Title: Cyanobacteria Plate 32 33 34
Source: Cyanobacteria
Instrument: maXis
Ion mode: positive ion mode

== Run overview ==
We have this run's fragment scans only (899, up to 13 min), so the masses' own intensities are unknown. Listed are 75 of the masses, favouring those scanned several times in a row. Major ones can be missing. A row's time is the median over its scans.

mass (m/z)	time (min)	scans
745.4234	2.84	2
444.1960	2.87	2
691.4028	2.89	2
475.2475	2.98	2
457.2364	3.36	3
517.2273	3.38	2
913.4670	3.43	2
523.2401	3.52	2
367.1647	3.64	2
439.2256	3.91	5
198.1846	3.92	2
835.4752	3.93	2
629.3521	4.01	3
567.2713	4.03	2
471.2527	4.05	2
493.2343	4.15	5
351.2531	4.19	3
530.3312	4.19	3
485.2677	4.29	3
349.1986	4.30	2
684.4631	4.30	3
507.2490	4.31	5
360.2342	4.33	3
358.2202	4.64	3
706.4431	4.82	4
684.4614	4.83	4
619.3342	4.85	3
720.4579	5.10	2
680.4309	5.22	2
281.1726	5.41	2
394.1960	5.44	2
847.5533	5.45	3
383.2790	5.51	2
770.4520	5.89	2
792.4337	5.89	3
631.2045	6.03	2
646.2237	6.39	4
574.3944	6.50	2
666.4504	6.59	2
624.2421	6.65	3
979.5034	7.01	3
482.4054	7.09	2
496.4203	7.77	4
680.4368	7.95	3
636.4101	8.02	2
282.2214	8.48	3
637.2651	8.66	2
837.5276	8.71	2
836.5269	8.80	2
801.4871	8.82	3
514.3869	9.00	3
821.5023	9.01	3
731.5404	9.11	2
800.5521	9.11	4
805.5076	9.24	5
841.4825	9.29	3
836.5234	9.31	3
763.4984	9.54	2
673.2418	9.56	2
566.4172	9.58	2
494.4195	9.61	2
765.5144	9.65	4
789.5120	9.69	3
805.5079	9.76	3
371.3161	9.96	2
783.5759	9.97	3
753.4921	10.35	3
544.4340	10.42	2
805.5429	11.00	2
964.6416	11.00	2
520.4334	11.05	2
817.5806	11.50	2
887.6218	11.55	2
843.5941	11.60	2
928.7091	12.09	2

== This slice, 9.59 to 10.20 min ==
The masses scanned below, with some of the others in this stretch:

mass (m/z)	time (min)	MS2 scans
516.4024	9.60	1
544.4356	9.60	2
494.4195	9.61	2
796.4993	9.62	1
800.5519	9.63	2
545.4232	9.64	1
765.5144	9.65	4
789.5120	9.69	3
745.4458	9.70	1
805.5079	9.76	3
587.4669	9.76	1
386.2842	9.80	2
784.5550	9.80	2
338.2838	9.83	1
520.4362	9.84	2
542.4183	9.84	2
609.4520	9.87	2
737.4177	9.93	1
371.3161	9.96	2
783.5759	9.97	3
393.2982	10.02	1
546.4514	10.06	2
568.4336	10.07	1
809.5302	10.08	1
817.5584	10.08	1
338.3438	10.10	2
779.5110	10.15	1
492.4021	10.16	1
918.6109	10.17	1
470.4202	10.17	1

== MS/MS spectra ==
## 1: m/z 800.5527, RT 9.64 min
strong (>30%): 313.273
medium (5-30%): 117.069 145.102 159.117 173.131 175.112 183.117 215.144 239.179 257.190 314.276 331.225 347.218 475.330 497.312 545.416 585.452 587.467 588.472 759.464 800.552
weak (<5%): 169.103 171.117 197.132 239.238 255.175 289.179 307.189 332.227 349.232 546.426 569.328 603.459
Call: Tentative composition C43H78NO12+. Another ion of the same compound would help confirm this.
Peak assignments: 117.069: C9H9+; 145.102: C11H13+; 159.117: C12H15+; 171.117: C13H15+; 175.112: C12H15O+; 183.117: C14H15+; 197.132: C15H17+; 239.179: C18H23+; 239.238: C16H31O+; 255.175: C18H23O+; 257.190: C18H25O+; 289.179: C18H25O3+; 307.189: C18H27O4+; 313.273: C19H37O3+; 331.225: C21H31O3+; 497.312: C27H45O8+; 545.416: C34H57O5+; 569.328: C30H49O10+; 587.467: C37H63O5+; 603.459: C37H63O6+; 800.552: C43H78NO12+ (precursor)

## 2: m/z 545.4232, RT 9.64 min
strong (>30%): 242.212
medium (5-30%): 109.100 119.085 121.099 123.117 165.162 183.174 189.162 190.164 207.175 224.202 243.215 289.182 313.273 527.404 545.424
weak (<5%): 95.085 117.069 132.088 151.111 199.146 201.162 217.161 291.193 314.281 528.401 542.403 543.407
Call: Small ions: 123.117 C9H15+, 119.085 C9H11+. Formula: undetermined. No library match.

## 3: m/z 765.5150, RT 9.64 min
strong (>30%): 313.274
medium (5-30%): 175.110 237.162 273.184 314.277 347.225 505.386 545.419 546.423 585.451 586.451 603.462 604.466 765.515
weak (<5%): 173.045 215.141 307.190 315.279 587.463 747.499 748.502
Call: Tentative composition C43H73O11+.
Peak assignments: 173.045: C7H9O5+; 237.162: C18H21+; 273.184: C18H25O2+; 307.190: C18H27O4+; 313.274: C19H37O3+; 505.386: C31H53O5+; 545.419: C34H57O5+; 585.451: C37H61O5+; 587.463: C37H63O5+; 603.462: C37H63O6+; 747.499: C43H71O10+ loss of H2O; 765.515: C43H73O11+ (precursor)

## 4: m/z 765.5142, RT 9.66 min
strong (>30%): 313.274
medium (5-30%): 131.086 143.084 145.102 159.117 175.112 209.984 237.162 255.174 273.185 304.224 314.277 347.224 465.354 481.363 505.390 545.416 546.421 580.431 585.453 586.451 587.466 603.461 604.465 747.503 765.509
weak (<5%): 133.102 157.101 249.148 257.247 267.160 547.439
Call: Tentative composition C43H73O11+.
Peak assignments: 131.086: C10H11+; 133.102: C10H13+; 145.102: C11H13+; 157.101: C12H13+; 159.117: C12H15+; 175.112: C12H15O+; 249.148: C15H21O3+; 255.174: C18H23O+; 257.247: C16H33O2+; 267.160: C15H23O4+; 273.185: C18H25O2+; 313.274: C19H37O3+; 347.224: C21H31O4+; 465.354: C28H49O5+; 505.390: C31H53O5+; 585.453: C37H61O5+; 587.466: C37H63O5+; 603.461: C37H63O6+; 747.503: C43H71O10+ loss of H2O; 765.509: C43H73O11+ (precursor)

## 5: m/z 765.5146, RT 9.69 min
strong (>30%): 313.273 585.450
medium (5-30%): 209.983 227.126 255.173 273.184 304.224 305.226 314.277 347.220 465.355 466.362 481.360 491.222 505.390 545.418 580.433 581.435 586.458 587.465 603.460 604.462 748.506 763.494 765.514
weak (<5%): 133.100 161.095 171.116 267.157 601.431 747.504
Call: Tentative composition C43H73O11+.
Peak assignments: 133.100: C10H13+; 171.116: C13H15+; 255.173: C18H23O+; 273.184: C18H25O2+; 313.273: C19H37O3+; 347.220: C21H31O4+; 465.355: C28H49O5+; 505.390: C31H53O5+; 545.418: C34H57O5+; 585.450: C37H61O5+; 586.458: C37H62O5+•; 587.465: C37H63O5+; 601.431: C33H61O9+; 603.460: C37H63O6+; 747.504: C43H71O10+ loss of H2O; 765.514: C43H73O11+ (precursor)

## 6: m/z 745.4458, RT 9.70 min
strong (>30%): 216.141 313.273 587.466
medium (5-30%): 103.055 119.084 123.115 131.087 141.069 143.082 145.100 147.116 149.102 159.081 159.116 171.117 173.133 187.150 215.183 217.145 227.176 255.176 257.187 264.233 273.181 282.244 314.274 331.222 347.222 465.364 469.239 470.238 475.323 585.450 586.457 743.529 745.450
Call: Small ions: 173.133 C13H17+, 171.117 C13H15+, 159.116 C12H15+, 141.069 C11H9+. Formula: undetermined. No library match.

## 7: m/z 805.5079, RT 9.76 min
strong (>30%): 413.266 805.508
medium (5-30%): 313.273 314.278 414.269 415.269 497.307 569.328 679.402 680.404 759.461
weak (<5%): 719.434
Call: Tentative composition C43H74NaO12+. A better scan would help confirm this.
Peak assignments: 313.273: C19H37O3+; 497.307: C25H46NaO8+; 759.461: C41H68NaO11+ loss of C2H6O; 805.508: C43H74NaO12+ (precursor)

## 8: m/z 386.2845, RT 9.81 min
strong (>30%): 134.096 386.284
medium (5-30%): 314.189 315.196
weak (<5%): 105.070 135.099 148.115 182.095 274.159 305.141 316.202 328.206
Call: C28H36N+; most likely C28H35N as [M+H]+. No structure assigned. Class: Benzene and substituted derivatives.
Peak assignments: 105.070: C8H9+; 134.096: C9H12N+; 182.095: C13H12N+; 274.159: C20H20N+; 314.189: C23H24N+ loss of C5H12; 315.196: C23H25N+•; 328.206: C24H26N+ loss of C4H10; 386.284: C28H36N+ (precursor)

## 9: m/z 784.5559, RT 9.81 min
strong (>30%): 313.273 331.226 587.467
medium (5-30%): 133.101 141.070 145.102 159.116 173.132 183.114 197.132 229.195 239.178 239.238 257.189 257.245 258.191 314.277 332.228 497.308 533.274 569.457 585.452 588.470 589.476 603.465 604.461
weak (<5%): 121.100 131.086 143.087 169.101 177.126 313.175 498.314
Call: Small ions: 159.116 C12H15+, 145.102 C11H13+, 141.070 C11H9+, 133.101 C10H13+. Formula: undetermined. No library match.

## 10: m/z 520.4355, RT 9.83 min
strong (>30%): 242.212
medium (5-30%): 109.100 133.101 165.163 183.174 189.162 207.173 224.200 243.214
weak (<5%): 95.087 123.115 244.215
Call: Tentative formulas, best first: C32H58NO4+, score 0.70. Under C32H58NO4+: fragments: 242.212 C14H28NO2+, 224.200 C14H26NO+, 207.173 C14H23O+, 189.162 C14H21+, 183.174 C12H23O+, 165.163 C12H21+, 133.101 C10H13+, 109.100 C8H13+. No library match.

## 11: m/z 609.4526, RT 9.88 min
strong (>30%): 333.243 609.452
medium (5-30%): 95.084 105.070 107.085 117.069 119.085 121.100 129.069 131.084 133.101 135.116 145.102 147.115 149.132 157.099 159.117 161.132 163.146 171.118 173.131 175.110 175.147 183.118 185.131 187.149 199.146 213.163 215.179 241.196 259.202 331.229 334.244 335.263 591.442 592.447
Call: Tentative composition C39H61O5+.
Peak assignments: 95.084: C7H11+; 105.070: C8H9+; 107.085: C8H11+; 117.069: C9H9+; 119.085: C9H11+; 121.100: C9H13+; 129.069: C10H9+; 133.101: C10H13+; 135.116: C10H15+; 145.102: C11H13+; 149.132: C11H17+; 159.117: C12H15+; 161.132: C12H17+; 171.118: C13H15+; 173.131: C13H17+; 175.147: C13H19+; 183.118: C14H15+; 187.149: C14H19+; 213.163: C16H21+; 215.179: C16H23+; 241.196: C18H25+; 333.243: C21H33O3+; 591.442: C39H59O4+ loss of H2O; 592.447: C39H60O4+•; 609.452: C39H61O5+ (precursor)

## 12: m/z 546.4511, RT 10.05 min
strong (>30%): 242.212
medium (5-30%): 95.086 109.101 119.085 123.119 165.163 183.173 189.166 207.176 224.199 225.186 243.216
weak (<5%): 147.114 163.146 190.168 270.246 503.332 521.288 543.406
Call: Small ions: 109.101 C8H13+, 95.086 C7H11+. Formula: undetermined. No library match.

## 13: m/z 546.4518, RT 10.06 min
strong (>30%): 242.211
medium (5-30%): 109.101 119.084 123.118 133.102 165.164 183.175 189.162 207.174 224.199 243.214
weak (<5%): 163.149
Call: Tentative formulas, best first: C34H60NO4+, score 0.78. Under C34H60NO4+: fragment formulas: 242.211 C14H28NO2+, 224.199 C14H26NO+, 207.174 C14H23O+, 189.162 C14H21+, 183.175 C12H23O+, 165.164 C12H21+, 163.149 C12H19+, 133.102 C10H13+, 109.101 C8H13+. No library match.

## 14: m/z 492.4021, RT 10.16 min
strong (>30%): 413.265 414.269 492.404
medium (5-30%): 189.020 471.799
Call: Ion formula C28H55NNaO4+; adduct and structure open. Another ion of the same compound would help confirm this. Some main peaks are unassigned, so the spectrum may be mixed.

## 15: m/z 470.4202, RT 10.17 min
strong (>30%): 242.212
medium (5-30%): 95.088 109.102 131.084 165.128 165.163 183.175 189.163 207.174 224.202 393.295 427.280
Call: C28H56NO4+; most likely C28H55NO4 as [M+H]+. No structure assigned.
Peak assignments: 109.102: C8H13+; 165.128: C11H17O+; 165.163: C12H21+; 183.175: C12H23O+; 189.163: C14H21+; 207.174: C14H23O+; 242.212: C14H28NO2+

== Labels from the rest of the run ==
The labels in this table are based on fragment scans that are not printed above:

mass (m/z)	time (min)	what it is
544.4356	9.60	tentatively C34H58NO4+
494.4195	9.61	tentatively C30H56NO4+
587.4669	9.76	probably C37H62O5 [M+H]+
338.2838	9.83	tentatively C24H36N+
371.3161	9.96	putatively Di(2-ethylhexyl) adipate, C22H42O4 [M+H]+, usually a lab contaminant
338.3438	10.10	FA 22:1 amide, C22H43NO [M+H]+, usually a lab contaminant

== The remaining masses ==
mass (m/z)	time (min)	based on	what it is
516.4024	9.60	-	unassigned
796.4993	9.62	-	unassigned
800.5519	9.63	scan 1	tentatively C43H78NO12+
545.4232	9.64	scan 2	unassigned
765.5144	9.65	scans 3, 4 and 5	tentatively C43H73O11+
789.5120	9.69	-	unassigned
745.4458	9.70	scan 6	unassigned
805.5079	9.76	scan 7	tentatively C43H74NaO12+
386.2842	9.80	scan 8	probably C28H35N [M+H]+
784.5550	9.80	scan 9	unassigned
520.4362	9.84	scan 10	unassigned
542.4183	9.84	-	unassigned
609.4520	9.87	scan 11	tentatively C39H61O5+
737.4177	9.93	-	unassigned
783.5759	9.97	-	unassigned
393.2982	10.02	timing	probably [M+Na]+ of the molecule that gives 371.3161 (putatively Di(2-ethylhexyl) adipate), usually a lab contaminant
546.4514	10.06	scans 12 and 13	unassigned
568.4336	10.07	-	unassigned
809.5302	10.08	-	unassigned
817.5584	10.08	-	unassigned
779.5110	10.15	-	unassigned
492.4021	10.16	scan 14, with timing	probably [M+Na]+ of the molecule that gives 470.4202 (C28H55NO4)
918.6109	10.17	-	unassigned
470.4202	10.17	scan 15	probably C28H55NO4 [M+H]+

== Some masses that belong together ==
- At 9.96 min, 2 masses probably come from one molecule, putatively Di(2-ethylhexyl) adipate (C22H42O4), usually a lab contaminant: 371.3161 [M+H]+ and 393.2982 [M+Na]+.
- At 10.17 min, 2 masses probably come from one molecule, C28H55NO4: 470.4202 [M+H]+ and 492.4021 [M+Na]+.